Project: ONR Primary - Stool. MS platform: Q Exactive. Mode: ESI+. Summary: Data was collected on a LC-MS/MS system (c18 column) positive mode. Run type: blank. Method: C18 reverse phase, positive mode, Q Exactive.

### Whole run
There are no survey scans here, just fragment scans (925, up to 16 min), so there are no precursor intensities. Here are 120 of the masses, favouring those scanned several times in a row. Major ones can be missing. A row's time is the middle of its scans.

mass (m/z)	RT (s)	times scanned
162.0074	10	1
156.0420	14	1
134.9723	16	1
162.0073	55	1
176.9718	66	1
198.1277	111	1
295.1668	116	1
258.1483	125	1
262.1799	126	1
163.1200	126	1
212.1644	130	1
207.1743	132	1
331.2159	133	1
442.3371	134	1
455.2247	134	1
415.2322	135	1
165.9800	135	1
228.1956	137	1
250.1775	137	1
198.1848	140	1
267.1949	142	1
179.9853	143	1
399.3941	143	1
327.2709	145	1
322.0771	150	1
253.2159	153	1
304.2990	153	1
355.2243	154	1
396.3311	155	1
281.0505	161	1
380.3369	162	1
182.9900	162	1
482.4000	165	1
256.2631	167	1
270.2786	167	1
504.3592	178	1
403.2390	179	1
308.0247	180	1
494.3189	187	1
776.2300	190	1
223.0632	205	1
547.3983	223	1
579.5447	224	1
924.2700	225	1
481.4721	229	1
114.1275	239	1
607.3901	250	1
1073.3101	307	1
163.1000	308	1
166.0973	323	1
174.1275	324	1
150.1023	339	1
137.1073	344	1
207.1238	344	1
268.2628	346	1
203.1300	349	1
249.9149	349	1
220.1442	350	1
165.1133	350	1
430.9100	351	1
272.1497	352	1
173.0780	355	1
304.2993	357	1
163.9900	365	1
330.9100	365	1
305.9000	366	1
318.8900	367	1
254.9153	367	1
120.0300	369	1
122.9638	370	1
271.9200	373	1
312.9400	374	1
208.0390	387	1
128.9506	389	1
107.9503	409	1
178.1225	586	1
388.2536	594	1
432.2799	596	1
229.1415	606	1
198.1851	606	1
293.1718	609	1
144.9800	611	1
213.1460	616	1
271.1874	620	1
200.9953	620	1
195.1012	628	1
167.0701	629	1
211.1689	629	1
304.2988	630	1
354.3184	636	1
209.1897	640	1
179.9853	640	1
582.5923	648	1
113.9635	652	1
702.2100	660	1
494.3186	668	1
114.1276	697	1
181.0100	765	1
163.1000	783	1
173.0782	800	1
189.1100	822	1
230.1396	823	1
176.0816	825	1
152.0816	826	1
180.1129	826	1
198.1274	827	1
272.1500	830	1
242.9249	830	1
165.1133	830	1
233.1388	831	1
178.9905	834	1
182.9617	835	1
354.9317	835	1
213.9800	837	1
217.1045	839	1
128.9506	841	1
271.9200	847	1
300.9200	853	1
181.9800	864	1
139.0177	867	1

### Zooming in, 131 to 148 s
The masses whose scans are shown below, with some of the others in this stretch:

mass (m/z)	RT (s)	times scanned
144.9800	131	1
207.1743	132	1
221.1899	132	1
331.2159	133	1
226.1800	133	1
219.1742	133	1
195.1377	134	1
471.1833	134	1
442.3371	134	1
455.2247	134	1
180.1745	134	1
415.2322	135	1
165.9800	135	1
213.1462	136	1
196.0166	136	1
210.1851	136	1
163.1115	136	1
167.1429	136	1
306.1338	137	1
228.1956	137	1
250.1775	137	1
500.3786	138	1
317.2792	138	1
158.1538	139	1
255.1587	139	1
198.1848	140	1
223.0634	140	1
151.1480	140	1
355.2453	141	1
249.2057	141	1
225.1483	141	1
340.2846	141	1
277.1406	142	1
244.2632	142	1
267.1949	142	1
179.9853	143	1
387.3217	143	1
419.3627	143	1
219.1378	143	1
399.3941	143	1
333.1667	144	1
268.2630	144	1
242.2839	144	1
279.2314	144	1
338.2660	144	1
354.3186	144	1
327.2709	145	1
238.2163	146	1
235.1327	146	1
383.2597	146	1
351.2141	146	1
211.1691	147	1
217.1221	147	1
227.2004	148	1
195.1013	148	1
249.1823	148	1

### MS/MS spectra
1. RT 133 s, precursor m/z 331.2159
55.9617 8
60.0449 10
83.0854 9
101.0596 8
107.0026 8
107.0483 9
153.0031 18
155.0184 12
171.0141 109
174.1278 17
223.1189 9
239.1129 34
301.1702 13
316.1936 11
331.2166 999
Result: No confident formula. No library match.

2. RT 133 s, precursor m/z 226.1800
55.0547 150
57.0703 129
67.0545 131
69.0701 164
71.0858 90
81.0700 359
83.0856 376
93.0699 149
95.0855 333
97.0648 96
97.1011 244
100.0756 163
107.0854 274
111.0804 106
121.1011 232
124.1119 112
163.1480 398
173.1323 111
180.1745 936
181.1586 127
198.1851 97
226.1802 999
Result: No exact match. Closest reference: FA 13:1;O2 ([M+H-H2O]+ 227.1642), shifted by -0.9840 (+HN -O). That gives C13H24NO2+. Reads as O replaced by NH (such as acid to amide). The scaffold is a hypothesis.
Peaks:
  55.0547 = C4H7+
  57.0703 = C4H9+
  67.0545 = C5H7+
  69.0701 = C5H9+
  71.0858 = C5H11+
  81.0700 = C6H9+
  83.0856 = C6H11+
  93.0699 = C7H9+
  95.0855 = C7H11+
  97.0648 = C6H9O+
  97.1011 = C7H13+
  100.0756 = C5H10NO+
  107.0854 = C8H11+
  111.0804 = C7H11O+
  121.1011 = C9H13+
  124.1119 = C8H14N+
  163.1480 = C12H19+ (loss of CH5NO2)
  180.1745 = C12H22N+ (loss of CH2O2)
  181.1586 = C12H21O+ (loss of CH3NO)
  226.1802 = precursor

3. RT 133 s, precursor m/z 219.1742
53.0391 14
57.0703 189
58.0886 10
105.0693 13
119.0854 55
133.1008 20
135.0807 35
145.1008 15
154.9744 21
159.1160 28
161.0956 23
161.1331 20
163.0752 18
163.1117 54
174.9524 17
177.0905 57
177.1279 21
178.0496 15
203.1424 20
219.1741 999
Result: The ion is C15H23O+.
Candidates for C15H22O [M+H]+, with the chance of each:
  C=C1C=C(C(C)(C)C)C(=O)C(C(C)(C)C)=C1 16%
  3,5-Di-tert-butylbenzaldehyde, CC(C)(C)c1cc(C=O)cc(C(C)(C)C)c1 5%
  something else 79%
Peaks:
  53.0391 = C4H5+
  57.0703 = C4H9+
  105.0693 = C8H9+
  119.0854 = C9H11+
  133.1008 = C10H13+ (loss of C5H10O)
  135.0807 = C9H11O+ (loss of C6H12)
  145.1008 = C11H13+ (loss of C4H10O)
  159.1160 = C12H15+ (loss of C3H8O)
  161.0956 = C11H13O+ (loss of C4H10)
  161.1331 = C12H17+ (loss of C3H6O)
  163.1117 = C11H15O+ (loss of C4H8)
  177.1279 = C12H17O+ (loss of C3H6)
  203.1424 = C14H19O+ (loss of CH4)
  219.1741 = precursor

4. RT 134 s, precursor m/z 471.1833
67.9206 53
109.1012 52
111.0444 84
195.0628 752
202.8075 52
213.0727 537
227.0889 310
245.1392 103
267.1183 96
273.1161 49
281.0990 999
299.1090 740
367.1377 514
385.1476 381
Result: Candidate ion formulas, none certain: C20H32NaO11+ 0.70. Top candidate: [M+Na]+ of C20H32O11. Under C20H32NaO11+: fragment formulas: 299.1090 C12H20NaO7+, 281.0990 C12H18NaO6+, 245.1392 C12H21O5+, 227.0889 C9H16NaO5+, 213.0727 C8H14NaO5+, 195.0628 C8H12NaO4+, 111.0444 C6H7O2+, 109.1012 C8H13+. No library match.

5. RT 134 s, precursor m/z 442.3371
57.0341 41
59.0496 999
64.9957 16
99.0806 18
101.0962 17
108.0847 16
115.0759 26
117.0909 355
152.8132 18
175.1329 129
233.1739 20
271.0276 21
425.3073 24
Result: Likely PPG (7), CC(O)COC(C)COC(C)COC(C)COC(C)COC(C)COC(C)CO (C21H44O8, [M+NH4]+). Likely class: Organooxygen compounds.
Candidates for C21H44O8 [M+NH4]+, with the chance of each:
  PPG (7), CC(O)COC(C)COC(C)COC(C)COC(C)COC(C)COC(C)CO 86%
  CC(O)COCC(C)OCC(C)OCC(C)OCC(C)OCC(C)OCC(C)O 3%
  something else 11%
Peaks:
  57.0341 = C3H5O+
  59.0496 = C3H7O+
  117.0909 = C6H13O2+
  175.1329 = C9H19O3+

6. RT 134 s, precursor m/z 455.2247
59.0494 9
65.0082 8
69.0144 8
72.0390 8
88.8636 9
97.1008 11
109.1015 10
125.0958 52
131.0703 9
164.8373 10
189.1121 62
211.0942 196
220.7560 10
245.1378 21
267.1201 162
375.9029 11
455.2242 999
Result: Tentative composition C21H36NaO9+.
Peaks:
  59.0494 = C3H7O+
  97.1008 = C7H13+
  109.1015 = C8H13+
  125.0958 = C8H13O+
  131.0703 = C6H11O3+
  189.1121 = C9H17O4+
  211.0942 = C9H16NaO4+
  245.1378 = C12H21O5+
  267.1201 = C12H20NaO5+
  455.2242 = precursor

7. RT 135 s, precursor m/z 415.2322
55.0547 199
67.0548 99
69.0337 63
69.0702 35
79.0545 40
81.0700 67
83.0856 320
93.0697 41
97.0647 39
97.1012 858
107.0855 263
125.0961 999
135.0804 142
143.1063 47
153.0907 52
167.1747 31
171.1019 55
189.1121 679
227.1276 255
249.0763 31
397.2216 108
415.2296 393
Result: The ion is C21H35O8+.
Peaks:
  55.0547 = C4H7+
  67.0548 = C5H7+
  69.0337 = C4H5O+
  81.0700 = C6H9+
  83.0856 = C6H11+
  93.0697 = C7H9+
  97.1012 = C7H13+
  107.0855 = C8H11+
  125.0961 = C8H13O+
  135.0804 = C9H11O+
  143.1063 = C8H15O2+
  153.0907 = C9H13O2+
  171.1019 = C9H15O3+
  189.1121 = C9H17O4+
  227.1276 = C12H19O4+
  397.2216 = C21H33O7+ (loss of H2O)
  415.2296 = precursor

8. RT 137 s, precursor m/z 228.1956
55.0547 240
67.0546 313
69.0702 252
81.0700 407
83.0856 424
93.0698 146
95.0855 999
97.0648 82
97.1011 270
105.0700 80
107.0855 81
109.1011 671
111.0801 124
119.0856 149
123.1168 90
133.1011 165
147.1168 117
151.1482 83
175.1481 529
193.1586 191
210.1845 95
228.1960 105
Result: The ion is C13H26NO2+.
Peaks:
  55.0547 = C4H7+
  67.0546 = C5H7+
  69.0702 = C5H9+
  81.0700 = C6H9+
  83.0856 = C6H11+
  93.0698 = C7H9+
  95.0855 = C7H11+
  97.0648 = C6H9O+
  97.1011 = C7H13+
  105.0700 = C8H9+
  107.0855 = C8H11+
  109.1011 = C8H13+
  111.0801 = C7H11O+
  119.0856 = C9H11+
  123.1168 = C9H15+
  133.1011 = C10H13+
  147.1168 = C11H15+
  151.1482 = C11H19+ (loss of C2H7NO2)
  175.1481 = C13H19+ (loss of 2 H2O + NH3)
  193.1586 = C13H21O+ (loss of H2O + NH3)
  210.1845 = C13H24NO+ (loss of H2O)
  228.1960 = precursor

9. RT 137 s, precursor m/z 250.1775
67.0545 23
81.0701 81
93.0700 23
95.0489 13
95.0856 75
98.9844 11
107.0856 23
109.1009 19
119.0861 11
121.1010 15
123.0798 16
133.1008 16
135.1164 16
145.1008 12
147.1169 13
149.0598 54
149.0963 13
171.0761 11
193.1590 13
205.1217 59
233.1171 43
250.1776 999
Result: Tentatively 13-aminotridec-8-enoic acid, NCCCCC=CCCCCCCC(=O)O or a related isomer (C13H25NO2, [M+Na]+). Another ion of the same compound would help confirm this.
Peaks:
  67.0545 = C5H7+
  81.0701 = C6H9+
  93.0700 = C7H9+
  95.0489 = C6H7O+
  95.0856 = C7H11+
  107.0856 = C8H11+
  109.1009 = C8H13+
  119.0861 = C9H11+
  121.1010 = C9H13+
  123.0798 = C8H11O+
  133.1008 = C10H13+
  135.1164 = C10H15+
  145.1008 = C11H13+
  147.1169 = C11H15+
  149.0963 = C10H13O+
  193.1590 = C13H21O+
  250.1776 = precursor

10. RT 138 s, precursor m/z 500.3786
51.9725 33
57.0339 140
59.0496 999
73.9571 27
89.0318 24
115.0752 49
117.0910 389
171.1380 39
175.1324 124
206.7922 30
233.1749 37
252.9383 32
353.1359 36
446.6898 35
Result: Likely PPG (8), CC(O)COC(C)COC(C)COC(C)COC(C)COC(C)COC(C)COC(C)CO (C24H50O9, [M+NH4]+).
Candidates for C24H50O9 [M+NH4]+, with the chance of each:
  PPG (8), CC(O)COC(C)COC(C)COC(C)COC(C)COC(C)COC(C)COC(C)CO 72%
  CC(O)COC(C)COC(C)COC(C)COCC(C)OCC(C)OCC(C)OCC(C)O 6%
  something else 22%
Peaks:
  57.0339 = C3H5O+
  59.0496 = C3H7O+
  115.0752 = C6H11O2+
  117.0910 = C6H13O2+
  175.1324 = C9H19O3+

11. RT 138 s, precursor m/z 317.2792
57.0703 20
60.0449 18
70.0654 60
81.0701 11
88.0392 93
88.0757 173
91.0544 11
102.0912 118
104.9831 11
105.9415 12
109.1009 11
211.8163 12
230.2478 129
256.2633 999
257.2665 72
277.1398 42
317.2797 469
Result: The ion is C17H37N2O3+.
Candidates for C17H36N2O3 [M+H]+, with the chance of each:
  CCCCCCCCCCCCN(CCO)CCOC(N)=O (in silico) 11%
  something else 89%
Peaks:
  70.0654 = C4H8N+
  88.0392 = C3H6NO2+
  88.0757 = C4H10NO+
  102.0912 = C5H12NO+
  230.2478 = C14H32NO+ (loss of C3H5NO2)
  256.2633 = C16H34NO+ (loss of CH3NO2)
  317.2797 = precursor

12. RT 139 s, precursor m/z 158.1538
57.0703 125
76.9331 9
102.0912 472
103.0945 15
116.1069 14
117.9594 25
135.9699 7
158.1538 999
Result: C9H20NO+; most likely C9H19NO as [M+H]+. No structure assigned.
Peaks:
  57.0703 = C4H9+
  102.0912 = C5H12NO+ (loss of C4H8)
  158.1538 = precursor

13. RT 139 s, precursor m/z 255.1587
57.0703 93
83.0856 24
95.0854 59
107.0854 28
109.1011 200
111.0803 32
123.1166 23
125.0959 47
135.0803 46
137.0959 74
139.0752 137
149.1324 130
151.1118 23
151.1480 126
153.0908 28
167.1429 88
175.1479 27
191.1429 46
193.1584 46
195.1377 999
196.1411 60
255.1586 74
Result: The ion is C14H23O4+.
Peaks:
  57.0703 = C4H9+
  95.0854 = C7H11+
  109.1011 = C8H13+
  125.0959 = C8H13O+
  135.0803 = C9H11O+
  137.0959 = C9H13O+
  139.0752 = C8H11O2+
  149.1324 = C11H17+
  151.1480 = C11H19+
  167.1429 = C11H19O+ (loss of C3H4O3)
  191.1429 = C13H19O+ (loss of CH2O2 + H2O)
  193.1584 = C13H21O+ (loss of CH2O3)
  195.1377 = C12H19O2+ (loss of C2H4O2)
  255.1586 = precursor

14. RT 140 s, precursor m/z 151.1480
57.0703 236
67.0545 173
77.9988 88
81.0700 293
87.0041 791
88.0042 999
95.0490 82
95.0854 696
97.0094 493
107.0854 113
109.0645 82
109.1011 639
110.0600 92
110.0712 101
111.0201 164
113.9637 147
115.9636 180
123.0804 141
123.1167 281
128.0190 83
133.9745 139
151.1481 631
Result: Tentative composition C11H19+.

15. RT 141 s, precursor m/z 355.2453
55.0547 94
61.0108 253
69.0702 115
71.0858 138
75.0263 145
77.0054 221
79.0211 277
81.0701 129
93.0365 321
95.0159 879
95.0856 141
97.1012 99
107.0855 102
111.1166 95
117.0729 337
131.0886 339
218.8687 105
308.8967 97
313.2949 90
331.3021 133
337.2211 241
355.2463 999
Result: No confident formula. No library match.

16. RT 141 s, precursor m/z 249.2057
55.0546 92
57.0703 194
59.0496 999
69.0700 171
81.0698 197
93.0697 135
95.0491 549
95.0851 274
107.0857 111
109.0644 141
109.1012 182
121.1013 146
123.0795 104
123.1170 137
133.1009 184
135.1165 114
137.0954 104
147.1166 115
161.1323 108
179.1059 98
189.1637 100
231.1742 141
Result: Tentative composition C13H29O4+.
Candidates for C13H28O4 [M+H]+, with the chance of each:
  1-[1-(1-butoxypropan-2-yloxy)propan-2-yloxy]propan-1-ol, CCCCOCC(C)OCC(C)OC(O)CC 17%
  Tri(propylene glycol) butyl ether, CCCCOCC(C)OCC(C)OCC(C)O 4%
  something else 79%
Peaks:
  55.0546 = C4H7+
  57.0703 = C4H9+
  59.0496 = C3H7O+
  69.0700 = C5H9+
  81.0698 = C6H9+
  93.0697 = C7H9+
  95.0491 = C6H7O+
  95.0851 = C7H11+
  107.0857 = C8H11+
  109.0644 = C7H9O+
  109.1012 = C8H13+
  121.1013 = C9H13+
  123.0795 = C8H11O+
  123.1170 = C9H15+
  133.1009 = C10H13+
  135.1165 = C10H15+
  147.1166 = C11H15+
  161.1323 = C12H17+

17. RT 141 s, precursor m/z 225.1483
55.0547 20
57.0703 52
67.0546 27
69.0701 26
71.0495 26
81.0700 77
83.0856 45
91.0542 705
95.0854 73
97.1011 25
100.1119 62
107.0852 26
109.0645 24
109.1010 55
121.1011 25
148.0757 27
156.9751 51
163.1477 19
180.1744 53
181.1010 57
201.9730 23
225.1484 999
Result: The ion is C13H21O3+.
Candidates for C13H20O3 [M+H]+, with the chance of each:
  Methyl jasmonate, CCC=CCC1C(=O)CCC1CC(=O)OC 17%
  something else 83%
Peaks:
  57.0703 = C4H9+
  81.0700 = C6H9+
  83.0856 = C6H11+
  91.0542 = C7H7+
  95.0854 = C7H11+
  109.1010 = C8H13+
  225.1484 = precursor

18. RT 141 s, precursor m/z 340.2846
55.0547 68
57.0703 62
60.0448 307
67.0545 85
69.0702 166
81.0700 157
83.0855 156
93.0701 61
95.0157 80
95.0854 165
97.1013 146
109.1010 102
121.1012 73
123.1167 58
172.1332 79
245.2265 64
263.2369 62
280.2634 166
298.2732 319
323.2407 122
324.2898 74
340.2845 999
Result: C20H38NO3+; most likely C20H37NO3 as [M+H]+. No structure assigned.
Peaks:
  55.0547 = C4H7+
  57.0703 = C4H9+
  60.0448 = C2H6NO+
  67.0545 = C5H7+
  69.0702 = C5H9+
  81.0700 = C6H9+
  83.0855 = C6H11+
  93.0701 = C7H9+
  95.0854 = C7H11+
  97.1013 = C7H13+
  109.1010 = C8H13+
  121.1012 = C9H13+
  123.1167 = C9H15+
  172.1332 = C9H18NO2+
  245.2265 = C18H29+
  263.2369 = C18H31O+ (loss of C2H7NO2)
  280.2634 = C18H34NO+ (loss of C2H4O2)
  298.2732 = C18H36NO2+ (loss of C2H2O)
  340.2845 = precursor

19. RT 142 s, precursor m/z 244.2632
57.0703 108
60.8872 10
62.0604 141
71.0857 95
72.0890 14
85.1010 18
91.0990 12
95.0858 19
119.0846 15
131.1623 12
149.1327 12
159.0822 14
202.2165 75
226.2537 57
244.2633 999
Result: C15H34NO+; most likely C15H33NO as [M+H]+. No structure assigned.
Candidates for C15H33NO [M+H]+, with the chance of each:
  2-(tridecan-2-ylamino)ethanol, CCCCCCCCCCCC(C)NCCO 15%
  something else 85%
Peaks:
  57.0703 = C4H9+
  62.0604 = C2H8NO+
  71.0857 = C5H11+
  85.1010 = C6H13+
  95.0858 = C7H11+
  202.2165 = C12H28NO+ (loss of C3H6)
  226.2537 = C15H32N+ (loss of H2O)
  244.2633 = precursor

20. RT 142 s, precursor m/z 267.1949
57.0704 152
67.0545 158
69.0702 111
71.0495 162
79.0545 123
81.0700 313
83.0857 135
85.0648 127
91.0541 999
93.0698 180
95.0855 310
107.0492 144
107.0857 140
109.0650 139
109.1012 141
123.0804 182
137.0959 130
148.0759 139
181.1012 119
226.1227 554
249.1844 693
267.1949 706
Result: The ion is C16H27O3+.
Peaks:
  57.0704 = C4H9+
  67.0545 = C5H7+
  69.0702 = C5H9+
  71.0495 = C4H7O+
  79.0545 = C6H7+
  81.0700 = C6H9+
  83.0857 = C6H11+
  85.0648 = C5H9O+
  91.0541 = C7H7+
  93.0698 = C7H9+
  95.0855 = C7H11+
  107.0492 = C7H7O+
  107.0857 = C8H11+
  109.0650 = C7H9O+
  109.1012 = C8H13+
  123.0804 = C8H11O+
  137.0959 = C9H13O+
  249.1844 = C16H25O2+ (loss of H2O)
  267.1949 = precursor

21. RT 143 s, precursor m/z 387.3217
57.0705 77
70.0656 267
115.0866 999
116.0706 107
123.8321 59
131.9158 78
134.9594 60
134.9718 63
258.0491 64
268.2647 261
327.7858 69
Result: C21H43N2O4+; most likely C21H42N2O4 as [M+H]+. No structure assigned.
Peaks:
  57.0705 = C4H9+
  70.0656 = C4H8N+
  115.0866 = C5H11N2O+
  116.0706 = C5H10NO2+
  268.2647 = C17H34NO+

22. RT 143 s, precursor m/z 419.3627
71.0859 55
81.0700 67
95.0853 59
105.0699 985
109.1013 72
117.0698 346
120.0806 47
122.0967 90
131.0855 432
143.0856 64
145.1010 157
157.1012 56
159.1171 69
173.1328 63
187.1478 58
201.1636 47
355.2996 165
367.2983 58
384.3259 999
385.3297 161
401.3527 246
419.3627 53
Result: C26H47N2O2+; most likely C26H46N2O2 as [M+H]+. No structure assigned.
Peaks:
  71.0859 = C5H11+
  81.0700 = C6H9+
  95.0853 = C7H11+
  105.0699 = C8H9+
  109.1013 = C8H13+
  117.0698 = C9H9+
  120.0806 = C8H10N+
  122.0967 = C8H12N+
  131.0855 = C10H11+
  143.0856 = C11H11+
  145.1010 = C11H13+
  157.1012 = C12H13+
  159.1171 = C12H15+
  173.1328 = C13H17+
  187.1478 = C14H19+
  201.1636 = C15H21+
  355.2996 = C25H39O+
  384.3259 = C26H42NO+ (loss of H2O + NH3)
  401.3527 = C26H45N2O+ (loss of H2O)
  419.3627 = precursor

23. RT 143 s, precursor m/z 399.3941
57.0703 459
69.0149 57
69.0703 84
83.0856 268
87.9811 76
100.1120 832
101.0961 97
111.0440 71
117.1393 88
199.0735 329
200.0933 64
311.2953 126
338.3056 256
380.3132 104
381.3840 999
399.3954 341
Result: C24H51N2O2+; most likely C24H50N2O2 as [M+H]+. No structure assigned. Likely class: Fatty Acyls.
Peaks:
  57.0703 = C4H9+
  69.0703 = C5H9+
  83.0856 = C6H11+
  100.1120 = C6H14N+
  101.0961 = C6H13O+
  111.0440 = C6H7O2+
  117.1393 = C6H17N2+
  311.2953 = C20H39O2+ (loss of C4H12N2)
  381.3840 = C24H49N2O+ (loss of H2O)
  399.3954 = precursor

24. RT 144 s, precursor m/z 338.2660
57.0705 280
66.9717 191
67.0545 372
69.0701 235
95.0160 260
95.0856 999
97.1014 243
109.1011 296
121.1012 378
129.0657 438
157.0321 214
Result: No confident formula. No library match.

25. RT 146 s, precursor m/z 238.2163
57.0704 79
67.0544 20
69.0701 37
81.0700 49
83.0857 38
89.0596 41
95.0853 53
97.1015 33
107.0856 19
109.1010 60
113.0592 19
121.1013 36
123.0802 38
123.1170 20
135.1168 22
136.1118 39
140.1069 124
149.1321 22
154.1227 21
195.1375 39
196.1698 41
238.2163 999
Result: Tentative composition C15H28NO+.
Peaks:
  57.0704 = C4H9+
  67.0544 = C5H7+
  69.0701 = C5H9+
  81.0700 = C6H9+
  83.0857 = C6H11+
  95.0853 = C7H11+
  97.1015 = C7H13+
  107.0856 = C8H11+
  109.1010 = C8H13+
  121.1013 = C9H13+
  123.0802 = C8H11O+
  123.1170 = C9H15+
  135.1168 = C10H15+
  136.1118 = C9H14N+
  140.1069 = C8H14NO+ (loss of C7H14)
  149.1321 = C11H17+ (loss of C4H11NO)
  154.1227 = C9H16NO+ (loss of C6H12)
  196.1698 = C12H22NO+ (loss of C3H6)
  238.2163 = precursor

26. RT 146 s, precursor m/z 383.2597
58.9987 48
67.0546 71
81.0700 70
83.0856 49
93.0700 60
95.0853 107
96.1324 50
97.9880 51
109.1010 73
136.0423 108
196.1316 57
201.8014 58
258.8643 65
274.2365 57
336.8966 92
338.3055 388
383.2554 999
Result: No confident formula. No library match.

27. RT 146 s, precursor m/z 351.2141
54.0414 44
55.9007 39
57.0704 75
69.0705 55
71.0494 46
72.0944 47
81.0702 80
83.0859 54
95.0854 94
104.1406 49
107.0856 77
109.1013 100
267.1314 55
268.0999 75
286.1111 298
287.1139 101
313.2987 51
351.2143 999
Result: Tentative composition C18H32NaO5+. The call may need more than this one scan.

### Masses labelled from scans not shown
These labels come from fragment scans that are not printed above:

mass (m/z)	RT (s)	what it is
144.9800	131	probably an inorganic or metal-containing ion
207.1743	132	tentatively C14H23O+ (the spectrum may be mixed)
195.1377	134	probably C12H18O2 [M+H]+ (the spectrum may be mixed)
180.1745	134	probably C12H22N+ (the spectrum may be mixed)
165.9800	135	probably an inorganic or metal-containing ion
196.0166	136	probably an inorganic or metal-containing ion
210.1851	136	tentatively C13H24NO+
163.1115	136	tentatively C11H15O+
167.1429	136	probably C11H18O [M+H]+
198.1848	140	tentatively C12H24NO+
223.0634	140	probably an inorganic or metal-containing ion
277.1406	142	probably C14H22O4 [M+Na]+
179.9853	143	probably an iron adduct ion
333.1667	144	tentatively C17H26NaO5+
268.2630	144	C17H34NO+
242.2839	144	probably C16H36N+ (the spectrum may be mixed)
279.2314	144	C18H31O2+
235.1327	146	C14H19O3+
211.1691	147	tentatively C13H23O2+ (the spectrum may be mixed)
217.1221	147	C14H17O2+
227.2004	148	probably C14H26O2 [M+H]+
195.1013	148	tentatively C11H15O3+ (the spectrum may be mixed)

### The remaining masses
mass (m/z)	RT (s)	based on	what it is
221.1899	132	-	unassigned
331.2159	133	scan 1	unassigned
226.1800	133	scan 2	C13H24NO2+
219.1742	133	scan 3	C15H23O+
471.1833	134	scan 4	unassigned
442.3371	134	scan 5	likely PPG (7), C21H44O8 [M+NH4]+, usually a lab contaminant
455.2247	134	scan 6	tentatively C21H36NaO9+
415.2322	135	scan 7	C21H35O8+
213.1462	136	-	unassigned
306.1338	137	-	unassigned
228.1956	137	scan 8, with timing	probably [M+H]+ of the molecule that gives 250.1775 (tentatively 13-aminotridec-8-enoic acid or an isomer)
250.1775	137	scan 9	tentatively 13-aminotridec-8-enoic acid or an isomer, C13H25NO2 [M+Na]+
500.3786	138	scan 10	likely PPG (8), C24H50O9 [M+NH4]+, usually a lab contaminant
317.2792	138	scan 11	C17H37N2O3+
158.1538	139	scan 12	probably C9H19NO [M+H]+
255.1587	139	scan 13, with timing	probably [M+H]+ of the molecule that gives 277.1406 (C14H22O4)
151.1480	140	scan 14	tentatively C11H19+
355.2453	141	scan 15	unassigned
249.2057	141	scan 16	tentatively C13H29O4+
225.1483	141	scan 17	C13H21O3+
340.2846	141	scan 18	probably C20H37NO3 [M+H]+
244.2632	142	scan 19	probably C15H33NO [M+H]+
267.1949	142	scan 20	C16H27O3+
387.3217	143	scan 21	probably C21H42N2O4 [M+H]+
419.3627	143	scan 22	probably C26H46N2O2 [M+H]+
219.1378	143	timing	probably [M+H-2H2O]+ of the molecule that gives 277.1406 (C14H22O4)
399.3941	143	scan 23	probably C24H50N2O2 [M+H]+
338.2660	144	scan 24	unassigned
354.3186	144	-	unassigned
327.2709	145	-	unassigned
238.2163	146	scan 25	tentatively C15H28NO+
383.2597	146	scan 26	unassigned
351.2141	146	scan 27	tentatively C18H32NaO5+
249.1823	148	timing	probably [M+Na]+ of the molecule that gives 227.2004 (C14H26O2)

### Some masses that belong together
- At 137 s, 2 masses probably come from one molecule, tentatively 13-aminotridec-8-enoic acid or an isomer (C13H25NO2): 250.1775 [M+Na]+ and 228.1956 [M+H]+.
- At 142 s, 3 masses probably come from one molecule, C14H22O4: 277.1406 [M+Na]+, 255.1587 [M+H]+ and 219.1378 [M+H-2H2O]+.
- At 148 s, 2 masses probably come from one molecule, C14H26O2: 227.2004 [M+H]+ and 249.1823 [M+Na]+.